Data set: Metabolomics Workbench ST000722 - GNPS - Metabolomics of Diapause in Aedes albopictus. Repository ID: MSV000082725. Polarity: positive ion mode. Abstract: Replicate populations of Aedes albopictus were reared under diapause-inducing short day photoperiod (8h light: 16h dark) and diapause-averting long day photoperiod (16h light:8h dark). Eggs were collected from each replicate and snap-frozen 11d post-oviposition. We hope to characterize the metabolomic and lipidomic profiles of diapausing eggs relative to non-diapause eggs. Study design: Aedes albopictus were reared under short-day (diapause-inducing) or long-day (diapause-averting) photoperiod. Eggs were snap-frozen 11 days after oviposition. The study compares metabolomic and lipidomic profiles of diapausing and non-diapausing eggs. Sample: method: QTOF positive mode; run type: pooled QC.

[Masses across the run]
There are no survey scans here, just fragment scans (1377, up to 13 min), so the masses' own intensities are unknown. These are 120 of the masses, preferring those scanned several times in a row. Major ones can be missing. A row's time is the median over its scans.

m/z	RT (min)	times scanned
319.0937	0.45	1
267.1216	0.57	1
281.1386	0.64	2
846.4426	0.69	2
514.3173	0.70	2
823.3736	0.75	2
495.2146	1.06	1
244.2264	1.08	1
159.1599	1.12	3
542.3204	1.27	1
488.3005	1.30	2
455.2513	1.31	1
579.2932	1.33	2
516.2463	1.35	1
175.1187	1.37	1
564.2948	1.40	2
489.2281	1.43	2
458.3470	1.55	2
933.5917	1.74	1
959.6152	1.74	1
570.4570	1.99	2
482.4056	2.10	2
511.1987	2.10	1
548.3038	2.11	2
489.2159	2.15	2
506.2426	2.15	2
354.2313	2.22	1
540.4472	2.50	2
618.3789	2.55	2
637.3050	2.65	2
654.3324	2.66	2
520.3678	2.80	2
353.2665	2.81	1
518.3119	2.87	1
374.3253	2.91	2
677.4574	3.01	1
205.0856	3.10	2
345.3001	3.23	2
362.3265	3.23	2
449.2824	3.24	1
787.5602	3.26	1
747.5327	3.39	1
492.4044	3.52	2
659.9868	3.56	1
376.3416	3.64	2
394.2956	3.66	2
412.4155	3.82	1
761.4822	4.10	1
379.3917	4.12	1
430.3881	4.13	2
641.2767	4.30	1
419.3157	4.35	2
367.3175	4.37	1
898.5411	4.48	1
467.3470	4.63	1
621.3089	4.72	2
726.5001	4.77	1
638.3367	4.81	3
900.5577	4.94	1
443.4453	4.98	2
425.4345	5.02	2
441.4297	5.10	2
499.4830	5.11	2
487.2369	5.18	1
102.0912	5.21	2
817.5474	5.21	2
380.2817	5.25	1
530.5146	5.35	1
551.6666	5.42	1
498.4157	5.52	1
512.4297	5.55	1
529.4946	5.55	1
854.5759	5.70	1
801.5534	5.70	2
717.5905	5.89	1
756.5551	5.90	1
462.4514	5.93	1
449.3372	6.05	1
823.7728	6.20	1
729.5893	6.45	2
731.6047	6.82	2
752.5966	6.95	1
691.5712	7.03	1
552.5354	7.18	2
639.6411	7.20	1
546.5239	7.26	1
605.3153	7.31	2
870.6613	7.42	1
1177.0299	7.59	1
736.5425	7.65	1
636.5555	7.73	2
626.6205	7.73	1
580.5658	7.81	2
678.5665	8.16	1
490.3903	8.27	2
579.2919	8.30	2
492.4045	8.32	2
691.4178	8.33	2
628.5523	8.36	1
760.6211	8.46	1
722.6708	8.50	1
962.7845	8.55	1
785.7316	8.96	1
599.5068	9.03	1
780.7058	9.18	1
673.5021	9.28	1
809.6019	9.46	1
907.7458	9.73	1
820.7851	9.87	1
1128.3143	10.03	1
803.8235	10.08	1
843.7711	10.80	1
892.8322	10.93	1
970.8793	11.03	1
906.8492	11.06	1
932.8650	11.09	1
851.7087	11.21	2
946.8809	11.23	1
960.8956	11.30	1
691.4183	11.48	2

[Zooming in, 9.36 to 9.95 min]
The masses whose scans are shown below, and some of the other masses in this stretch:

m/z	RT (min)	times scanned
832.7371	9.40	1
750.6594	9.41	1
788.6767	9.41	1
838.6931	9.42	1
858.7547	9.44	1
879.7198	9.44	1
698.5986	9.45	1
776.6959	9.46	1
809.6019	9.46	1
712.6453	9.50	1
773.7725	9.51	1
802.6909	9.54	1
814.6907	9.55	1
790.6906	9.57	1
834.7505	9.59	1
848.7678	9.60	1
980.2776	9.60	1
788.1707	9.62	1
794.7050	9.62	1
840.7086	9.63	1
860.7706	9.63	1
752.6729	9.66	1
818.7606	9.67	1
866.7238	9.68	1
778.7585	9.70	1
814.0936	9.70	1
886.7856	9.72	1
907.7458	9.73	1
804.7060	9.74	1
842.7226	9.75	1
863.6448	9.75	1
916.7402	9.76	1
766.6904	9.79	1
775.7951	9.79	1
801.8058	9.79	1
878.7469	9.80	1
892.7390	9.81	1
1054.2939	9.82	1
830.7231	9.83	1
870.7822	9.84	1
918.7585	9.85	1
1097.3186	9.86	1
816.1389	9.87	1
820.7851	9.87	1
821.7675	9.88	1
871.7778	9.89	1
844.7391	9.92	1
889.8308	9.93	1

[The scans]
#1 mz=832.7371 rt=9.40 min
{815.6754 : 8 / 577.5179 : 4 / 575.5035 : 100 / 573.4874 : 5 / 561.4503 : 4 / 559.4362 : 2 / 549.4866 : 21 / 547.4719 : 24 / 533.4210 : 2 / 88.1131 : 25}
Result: Assigned product ions: 575.5035 C37H67O4+, 547.4719 C35H63O4+. Ion formula C52H98NO6+; adduct and structure open. Confidence 0.96. Likely class: Glycerolipids.

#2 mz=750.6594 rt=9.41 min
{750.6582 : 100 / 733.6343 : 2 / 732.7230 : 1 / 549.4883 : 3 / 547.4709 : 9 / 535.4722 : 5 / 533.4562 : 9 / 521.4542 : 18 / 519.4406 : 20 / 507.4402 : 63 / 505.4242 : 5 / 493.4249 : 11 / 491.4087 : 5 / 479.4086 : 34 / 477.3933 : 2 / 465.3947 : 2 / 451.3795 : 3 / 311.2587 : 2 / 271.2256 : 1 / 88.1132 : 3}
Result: Peaks explained: 521.4542 C33H61O4+, 519.4406 C33H59O4+, 507.4402 C32H59O4+, 479.4086 C30H55O4+. triacylglycerol; TG 43:2; C46H84O6; [M+NH4]+.

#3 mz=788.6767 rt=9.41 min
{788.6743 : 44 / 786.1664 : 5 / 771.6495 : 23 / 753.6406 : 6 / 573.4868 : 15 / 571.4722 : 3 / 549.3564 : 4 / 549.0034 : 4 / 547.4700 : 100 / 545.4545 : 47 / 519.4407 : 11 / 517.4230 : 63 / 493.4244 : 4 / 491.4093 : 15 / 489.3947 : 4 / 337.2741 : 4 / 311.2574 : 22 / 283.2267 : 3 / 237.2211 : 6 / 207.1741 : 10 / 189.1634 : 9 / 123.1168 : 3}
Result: Fragment formulas: 771.6495 C49H87O6+, 547.4700 C35H63O4+, 545.4545 C35H61O4+, 517.4230 C33H57O4+, 491.4093 C31H55O4+, 311.2574 C19H35O3+. Lipid: TG 46:4 (C49H86O6, [M+NH4]+).

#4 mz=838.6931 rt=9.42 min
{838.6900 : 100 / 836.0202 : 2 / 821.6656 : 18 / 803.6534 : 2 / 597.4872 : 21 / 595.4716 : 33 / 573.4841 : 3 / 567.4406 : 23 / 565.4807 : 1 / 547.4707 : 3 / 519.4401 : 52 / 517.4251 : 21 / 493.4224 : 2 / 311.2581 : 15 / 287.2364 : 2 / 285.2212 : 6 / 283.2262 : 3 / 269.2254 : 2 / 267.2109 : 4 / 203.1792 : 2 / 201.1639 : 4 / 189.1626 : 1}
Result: Assigned product ions: 595.4716 C39H63O4+, 567.4406 C37H59O4+, 519.4401 C33H59O4+. [M+NH4]+ of TG 50:7, C53H88O6 (rule-based lipid annotation).

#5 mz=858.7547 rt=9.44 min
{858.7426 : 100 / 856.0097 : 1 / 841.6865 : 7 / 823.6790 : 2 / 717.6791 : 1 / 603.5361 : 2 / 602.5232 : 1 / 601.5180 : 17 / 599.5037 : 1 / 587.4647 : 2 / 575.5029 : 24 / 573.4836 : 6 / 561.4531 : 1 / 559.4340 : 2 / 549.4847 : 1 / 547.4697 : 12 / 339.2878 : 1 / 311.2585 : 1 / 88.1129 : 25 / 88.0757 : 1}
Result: Peaks explained: 601.5180 C39H69O4+, 587.4647 C37H63O5+, 575.5029 C37H67O4+, 547.4697 C35H63O4+. Ion formula C54H100NO6+; adduct and structure open. Confidence 0.98. Likely class: Glycerolipids.

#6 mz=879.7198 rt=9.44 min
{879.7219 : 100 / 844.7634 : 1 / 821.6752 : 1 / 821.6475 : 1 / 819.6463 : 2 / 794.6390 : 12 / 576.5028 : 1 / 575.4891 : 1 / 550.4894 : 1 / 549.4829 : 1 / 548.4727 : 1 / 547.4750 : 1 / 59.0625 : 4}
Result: Ion formula C55H95N2O6+; adduct and structure open. This ion alone may not settle the call. Confidence 0.91.

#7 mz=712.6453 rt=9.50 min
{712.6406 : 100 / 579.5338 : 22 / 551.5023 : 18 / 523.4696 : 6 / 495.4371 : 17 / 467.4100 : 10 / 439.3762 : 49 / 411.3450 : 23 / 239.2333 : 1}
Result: Assigned ions: 579.5338 C37H71O4+, 551.5023 C35H67O4+, 439.3762 C27H51O4+, 411.3450 C25H47O4+. Lipid: TG 40:0 (C43H82O6, [M+NH4]+).

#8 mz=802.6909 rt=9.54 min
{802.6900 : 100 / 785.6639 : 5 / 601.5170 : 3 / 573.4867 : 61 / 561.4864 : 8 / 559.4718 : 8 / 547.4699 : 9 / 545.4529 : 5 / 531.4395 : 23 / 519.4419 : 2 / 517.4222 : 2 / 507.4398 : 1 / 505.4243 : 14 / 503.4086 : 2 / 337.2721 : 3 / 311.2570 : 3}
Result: Fragment formulas: 573.4867 C37H65O4+, 561.4864 C36H65O4+, 559.4718 C36H63O4+, 547.4699 C35H63O4+, 531.4395 C34H59O4+, 505.4243 C32H57O4+. Level 3: TG 47:4 | C50H88O6 | [M+NH4]+.

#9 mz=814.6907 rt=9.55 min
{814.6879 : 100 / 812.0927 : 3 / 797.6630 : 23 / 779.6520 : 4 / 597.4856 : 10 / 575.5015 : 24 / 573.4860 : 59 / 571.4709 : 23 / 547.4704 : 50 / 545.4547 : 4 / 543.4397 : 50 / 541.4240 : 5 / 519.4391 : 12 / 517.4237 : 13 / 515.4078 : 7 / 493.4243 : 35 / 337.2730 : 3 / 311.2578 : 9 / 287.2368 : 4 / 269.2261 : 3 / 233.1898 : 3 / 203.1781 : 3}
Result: Fragments: 573.4860 C37H65O4+, 547.4704 C35H63O4+. Level 3: TG 48:5 | C51H88O6 | [M+NH4]+. Sum composition; the individual chains are not resolved.

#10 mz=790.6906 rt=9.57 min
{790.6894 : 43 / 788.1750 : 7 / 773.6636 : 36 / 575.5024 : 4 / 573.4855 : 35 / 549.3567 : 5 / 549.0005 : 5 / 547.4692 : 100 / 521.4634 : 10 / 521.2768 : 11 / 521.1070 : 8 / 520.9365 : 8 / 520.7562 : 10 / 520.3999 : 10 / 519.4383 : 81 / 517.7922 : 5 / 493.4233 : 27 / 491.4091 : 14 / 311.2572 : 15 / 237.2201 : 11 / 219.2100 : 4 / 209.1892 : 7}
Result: Lipid: TG 46:3 (C49H88O6, [M+NH4]+).

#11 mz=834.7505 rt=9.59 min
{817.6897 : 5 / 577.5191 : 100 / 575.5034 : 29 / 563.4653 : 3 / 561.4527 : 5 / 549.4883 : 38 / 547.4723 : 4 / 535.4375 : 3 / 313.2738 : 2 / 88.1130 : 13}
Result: Fragments: 577.5191 C37H69O4+, 575.5034 C37H67O4+, 549.4883 C35H65O4+. Ion formula C52H100NO6+; adduct and structure open. Confidence 0.99. Likely class: Glycerolipids.

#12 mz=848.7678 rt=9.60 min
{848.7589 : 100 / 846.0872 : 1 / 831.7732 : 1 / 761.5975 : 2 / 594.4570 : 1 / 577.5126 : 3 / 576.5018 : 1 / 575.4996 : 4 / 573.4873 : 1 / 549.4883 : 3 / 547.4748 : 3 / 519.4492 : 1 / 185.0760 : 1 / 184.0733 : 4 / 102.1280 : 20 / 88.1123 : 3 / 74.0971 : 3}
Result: Small ions: 102.1280 C6H16N+, 88.1123 C5H14N+, 74.0971 C4H12N+. Formula: undetermined. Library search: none.

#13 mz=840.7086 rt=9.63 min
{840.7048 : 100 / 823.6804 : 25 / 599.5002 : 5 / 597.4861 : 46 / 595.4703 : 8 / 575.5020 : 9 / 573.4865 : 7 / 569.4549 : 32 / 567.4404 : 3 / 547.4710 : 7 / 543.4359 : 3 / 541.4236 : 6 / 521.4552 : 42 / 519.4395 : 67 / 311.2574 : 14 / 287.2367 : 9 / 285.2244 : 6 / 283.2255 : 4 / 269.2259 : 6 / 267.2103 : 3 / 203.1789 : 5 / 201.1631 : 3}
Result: Fragment formulas: 597.4861 C39H65O4+, 519.4395 C33H59O4+. Level 3: TG 50:6 | C53H90O6 | [M+NH4]+.

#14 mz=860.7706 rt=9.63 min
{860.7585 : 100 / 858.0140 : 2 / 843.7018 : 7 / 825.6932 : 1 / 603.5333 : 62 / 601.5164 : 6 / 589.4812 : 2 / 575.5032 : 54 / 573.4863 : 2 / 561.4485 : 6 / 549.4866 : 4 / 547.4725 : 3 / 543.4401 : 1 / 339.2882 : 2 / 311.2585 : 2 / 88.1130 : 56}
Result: Peaks explained: 603.5333 C39H71O4+, 575.5032 C37H67O4+. Ion formula C54H102NO6+; adduct and structure open. Confidence 0.97. Likely class: Glycerolipids.

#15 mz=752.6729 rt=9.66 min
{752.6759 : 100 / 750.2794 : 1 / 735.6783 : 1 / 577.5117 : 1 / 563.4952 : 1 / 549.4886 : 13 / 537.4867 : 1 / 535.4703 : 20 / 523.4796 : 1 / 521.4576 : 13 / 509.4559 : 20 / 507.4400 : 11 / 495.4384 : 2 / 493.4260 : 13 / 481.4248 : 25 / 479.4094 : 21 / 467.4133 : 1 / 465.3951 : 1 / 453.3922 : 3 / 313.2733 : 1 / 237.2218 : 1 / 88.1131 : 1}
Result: Fragments: 535.4703 C34H63O4+, 521.4576 C33H61O4+, 509.4559 C32H61O4+, 493.4260 C31H57O4+, 481.4248 C30H57O4+, 479.4094 C30H55O4+. Level 3: TG 43:1 | C46H86O6 | [M+NH4]+.

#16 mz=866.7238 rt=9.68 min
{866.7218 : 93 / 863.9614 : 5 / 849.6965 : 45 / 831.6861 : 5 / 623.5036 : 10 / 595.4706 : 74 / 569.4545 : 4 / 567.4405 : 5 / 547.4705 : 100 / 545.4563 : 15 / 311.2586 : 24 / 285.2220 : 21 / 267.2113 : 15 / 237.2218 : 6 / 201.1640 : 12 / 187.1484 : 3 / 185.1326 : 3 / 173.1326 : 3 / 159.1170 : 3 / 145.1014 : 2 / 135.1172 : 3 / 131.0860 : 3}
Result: [M+NH4]+ of TG 52:7, C55H92O6 (rule-based lipid annotation). Sum composition; the individual chains are not resolved.

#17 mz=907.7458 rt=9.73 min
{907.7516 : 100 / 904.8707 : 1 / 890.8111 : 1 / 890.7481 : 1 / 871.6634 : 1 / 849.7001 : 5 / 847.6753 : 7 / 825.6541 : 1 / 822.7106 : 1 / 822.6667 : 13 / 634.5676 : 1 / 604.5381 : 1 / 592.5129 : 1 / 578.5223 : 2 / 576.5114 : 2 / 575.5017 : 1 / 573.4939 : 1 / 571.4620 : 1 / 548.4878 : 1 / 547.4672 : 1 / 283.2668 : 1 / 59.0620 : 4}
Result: Tentative composition C57H99N2O6+. This ion alone may not settle the call.

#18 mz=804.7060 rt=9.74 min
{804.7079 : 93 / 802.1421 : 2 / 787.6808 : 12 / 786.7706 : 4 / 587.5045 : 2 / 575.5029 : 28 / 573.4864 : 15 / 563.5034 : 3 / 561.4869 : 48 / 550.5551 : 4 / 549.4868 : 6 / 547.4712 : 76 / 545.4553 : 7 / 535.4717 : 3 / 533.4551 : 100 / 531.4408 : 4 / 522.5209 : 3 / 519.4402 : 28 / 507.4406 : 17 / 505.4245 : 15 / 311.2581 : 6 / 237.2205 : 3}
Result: Assigned product ions: 575.5029 C37H67O4+, 561.4869 C36H65O4+, 547.4712 C35H63O4+, 533.4551 C34H61O4+, 519.4402 C33H59O4+, 507.4406 C32H59O4+. triacylglycerol; TG 47:3; C50H90O6; [M+NH4]+.

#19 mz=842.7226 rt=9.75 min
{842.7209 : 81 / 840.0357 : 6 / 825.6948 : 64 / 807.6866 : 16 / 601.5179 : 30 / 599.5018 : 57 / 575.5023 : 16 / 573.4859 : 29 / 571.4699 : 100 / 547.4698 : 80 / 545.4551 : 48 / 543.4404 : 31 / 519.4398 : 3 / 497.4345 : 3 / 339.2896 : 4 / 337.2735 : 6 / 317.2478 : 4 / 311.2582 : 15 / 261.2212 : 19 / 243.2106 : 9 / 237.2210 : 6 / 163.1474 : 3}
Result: Fragments: 825.6948 C53H93O6+, 571.4699 C37H63O4+, 547.4698 C35H63O4+. Level 3: TG 50:5 | C53H92O6 | [M+NH4]+.

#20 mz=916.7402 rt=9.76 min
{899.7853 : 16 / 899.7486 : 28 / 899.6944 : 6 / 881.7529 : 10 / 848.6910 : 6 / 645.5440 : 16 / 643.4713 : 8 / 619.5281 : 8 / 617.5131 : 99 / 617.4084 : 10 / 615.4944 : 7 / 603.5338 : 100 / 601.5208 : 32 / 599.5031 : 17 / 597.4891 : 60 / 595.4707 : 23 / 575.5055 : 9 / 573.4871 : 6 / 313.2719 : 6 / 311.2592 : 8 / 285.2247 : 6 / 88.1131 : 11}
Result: Fragments: 617.5131 C39H69O5+, 603.5338 C39H71O4+. Tentative composition C59H98NO6+. Confidence 0.76.

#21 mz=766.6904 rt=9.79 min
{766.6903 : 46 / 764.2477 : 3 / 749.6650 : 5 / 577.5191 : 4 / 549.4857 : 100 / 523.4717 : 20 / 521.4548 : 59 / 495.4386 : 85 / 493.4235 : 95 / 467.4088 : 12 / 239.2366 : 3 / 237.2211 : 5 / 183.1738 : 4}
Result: Assigned ions: 549.4857 C35H65O4+, 495.4386 C31H59O4+, 493.4235 C31H57O4+. triacylglycerol; TG 44:1; C47H88O6; [M+NH4]+.

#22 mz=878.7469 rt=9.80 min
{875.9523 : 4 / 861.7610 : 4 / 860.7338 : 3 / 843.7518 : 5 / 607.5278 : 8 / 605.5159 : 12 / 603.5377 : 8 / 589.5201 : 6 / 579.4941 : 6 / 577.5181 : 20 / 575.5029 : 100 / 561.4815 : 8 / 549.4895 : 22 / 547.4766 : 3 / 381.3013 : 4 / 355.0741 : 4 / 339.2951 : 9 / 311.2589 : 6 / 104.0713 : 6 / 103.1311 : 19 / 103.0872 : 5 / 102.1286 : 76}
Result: Small ions: 104.0713 C4H10NO2+, 102.1286 C6H16N+. Formula: undetermined. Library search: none.

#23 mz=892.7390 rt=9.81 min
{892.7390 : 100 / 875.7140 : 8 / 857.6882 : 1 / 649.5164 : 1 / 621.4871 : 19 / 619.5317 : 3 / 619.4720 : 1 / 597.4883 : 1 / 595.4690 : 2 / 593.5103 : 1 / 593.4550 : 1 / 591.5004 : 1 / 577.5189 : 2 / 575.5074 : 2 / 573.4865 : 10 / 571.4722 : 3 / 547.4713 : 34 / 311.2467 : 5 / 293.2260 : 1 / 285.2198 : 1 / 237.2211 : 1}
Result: Assigned ions: 621.4871 C41H65O4+, 547.4713 C35H63O4+. Level 3: TG 54:8 | C57H94O6 | [M+NH4]+.

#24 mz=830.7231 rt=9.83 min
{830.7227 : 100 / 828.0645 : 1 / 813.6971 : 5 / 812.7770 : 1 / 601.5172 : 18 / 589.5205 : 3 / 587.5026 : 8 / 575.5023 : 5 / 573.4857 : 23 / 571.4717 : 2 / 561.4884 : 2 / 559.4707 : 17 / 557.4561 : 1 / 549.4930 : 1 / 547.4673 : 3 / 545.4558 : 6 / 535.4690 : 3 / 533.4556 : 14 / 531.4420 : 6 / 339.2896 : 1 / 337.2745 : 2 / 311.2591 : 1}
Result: Peaks explained: 601.5172 C39H69O4+, 587.5026 C38H67O4+, 573.4857 C37H65O4+, 559.4707 C36H63O4+, 533.4556 C34H61O4+, 531.4420 C34H59O4+. Level 3: TG 49:4 | C52H92O6 | [M+NH4]+.

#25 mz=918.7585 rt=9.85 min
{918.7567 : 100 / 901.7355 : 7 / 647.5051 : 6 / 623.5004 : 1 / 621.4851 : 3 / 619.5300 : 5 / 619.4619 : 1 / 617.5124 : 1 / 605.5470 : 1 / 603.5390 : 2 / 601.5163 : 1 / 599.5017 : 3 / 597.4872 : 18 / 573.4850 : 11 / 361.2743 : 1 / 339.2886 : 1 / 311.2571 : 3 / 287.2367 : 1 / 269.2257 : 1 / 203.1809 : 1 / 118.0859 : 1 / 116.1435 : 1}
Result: Fragment formulas: 597.4872 C39H65O4+, 573.4850 C37H65O4+. triacylglycerol; TG 56:9; C59H96O6; [M+NH4]+.

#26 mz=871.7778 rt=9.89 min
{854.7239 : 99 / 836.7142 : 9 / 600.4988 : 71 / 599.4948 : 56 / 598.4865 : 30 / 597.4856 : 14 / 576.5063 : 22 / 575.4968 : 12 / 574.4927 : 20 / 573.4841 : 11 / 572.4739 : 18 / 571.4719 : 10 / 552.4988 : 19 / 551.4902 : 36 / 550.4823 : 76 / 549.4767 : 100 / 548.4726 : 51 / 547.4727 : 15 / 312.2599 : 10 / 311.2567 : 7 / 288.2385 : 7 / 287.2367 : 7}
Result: Tentative composition C56H103O6+. This ion alone may not settle the call.

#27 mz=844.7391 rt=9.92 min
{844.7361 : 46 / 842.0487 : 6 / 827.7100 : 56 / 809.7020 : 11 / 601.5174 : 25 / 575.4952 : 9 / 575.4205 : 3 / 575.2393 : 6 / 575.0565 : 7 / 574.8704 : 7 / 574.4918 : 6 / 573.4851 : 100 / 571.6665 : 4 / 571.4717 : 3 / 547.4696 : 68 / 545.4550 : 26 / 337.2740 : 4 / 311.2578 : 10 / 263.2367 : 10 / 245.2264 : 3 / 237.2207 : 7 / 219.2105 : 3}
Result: Peaks explained: 827.7100 C53H95O6+, 809.7020 C53H93O5+, 601.5174 C39H69O4+, 573.4851 C37H65O4+, 547.4696 C35H63O4+, 545.4550 C35H61O4+. [M+NH4]+ of TG 50:4, C53H94O6 (rule-based lipid annotation).

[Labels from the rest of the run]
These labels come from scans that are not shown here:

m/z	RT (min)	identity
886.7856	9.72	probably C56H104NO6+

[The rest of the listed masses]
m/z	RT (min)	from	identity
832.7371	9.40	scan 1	C52H98NO6+
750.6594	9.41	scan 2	TG 43:2, C46H84O6 [M+NH4]+
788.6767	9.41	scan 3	TG 46:4, C49H86O6 [M+NH4]+
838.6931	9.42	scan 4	TG 50:7, C53H88O6 [M+NH4]+
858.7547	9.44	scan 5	C54H100NO6+
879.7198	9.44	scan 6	probably C55H95N2O6+
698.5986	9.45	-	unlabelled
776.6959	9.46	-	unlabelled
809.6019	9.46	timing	probably [M+K]+ of the molecule that gives 788.6767 (TG 46:4)
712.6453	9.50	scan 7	TG 40:0, C43H82O6 [M+NH4]+
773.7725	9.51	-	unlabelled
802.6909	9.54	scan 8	TG 47:4, C50H88O6 [M+NH4]+
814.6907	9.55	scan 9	TG 48:5, C51H88O6 [M+NH4]+
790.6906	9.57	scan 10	TG 46:3, C49H88O6 [M+NH4]+
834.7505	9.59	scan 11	C52H100NO6+
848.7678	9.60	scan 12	unlabelled
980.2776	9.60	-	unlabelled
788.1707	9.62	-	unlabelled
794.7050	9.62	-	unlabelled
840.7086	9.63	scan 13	TG 50:6, C53H90O6 [M+NH4]+
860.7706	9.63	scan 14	C54H102NO6+
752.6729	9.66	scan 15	TG 43:1, C46H86O6 [M+NH4]+
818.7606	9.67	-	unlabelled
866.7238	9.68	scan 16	TG 52:7, C55H92O6 [M+NH4]+
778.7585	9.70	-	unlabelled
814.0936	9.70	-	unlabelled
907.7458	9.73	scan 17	tentatively C57H99N2O6+
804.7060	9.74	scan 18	TG 47:3, C50H90O6 [M+NH4]+
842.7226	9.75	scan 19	TG 50:5, C53H92O6 [M+NH4]+
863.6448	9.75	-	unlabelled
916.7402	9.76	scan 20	tentatively C59H98NO6+
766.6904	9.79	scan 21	TG 44:1, C47H88O6 [M+NH4]+
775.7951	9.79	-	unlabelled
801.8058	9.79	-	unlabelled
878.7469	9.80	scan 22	unlabelled
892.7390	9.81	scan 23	TG 54:8, C57H94O6 [M+NH4]+
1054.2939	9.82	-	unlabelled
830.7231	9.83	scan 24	TG 49:4, C52H92O6 [M+NH4]+
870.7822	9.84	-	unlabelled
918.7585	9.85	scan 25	TG 56:9, C59H96O6 [M+NH4]+
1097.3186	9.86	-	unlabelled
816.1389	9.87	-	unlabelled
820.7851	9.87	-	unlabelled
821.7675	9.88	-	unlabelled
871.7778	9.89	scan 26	tentatively C56H103O6+
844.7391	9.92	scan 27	TG 50:4, C53H94O6 [M+NH4]+
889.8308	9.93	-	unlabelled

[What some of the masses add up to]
- At 9.41 min, 2 masses probably come from one molecule, TG 46:4 (C49H86O6): 788.6767 [M+NH4]+ and 809.6019 [M+K]+.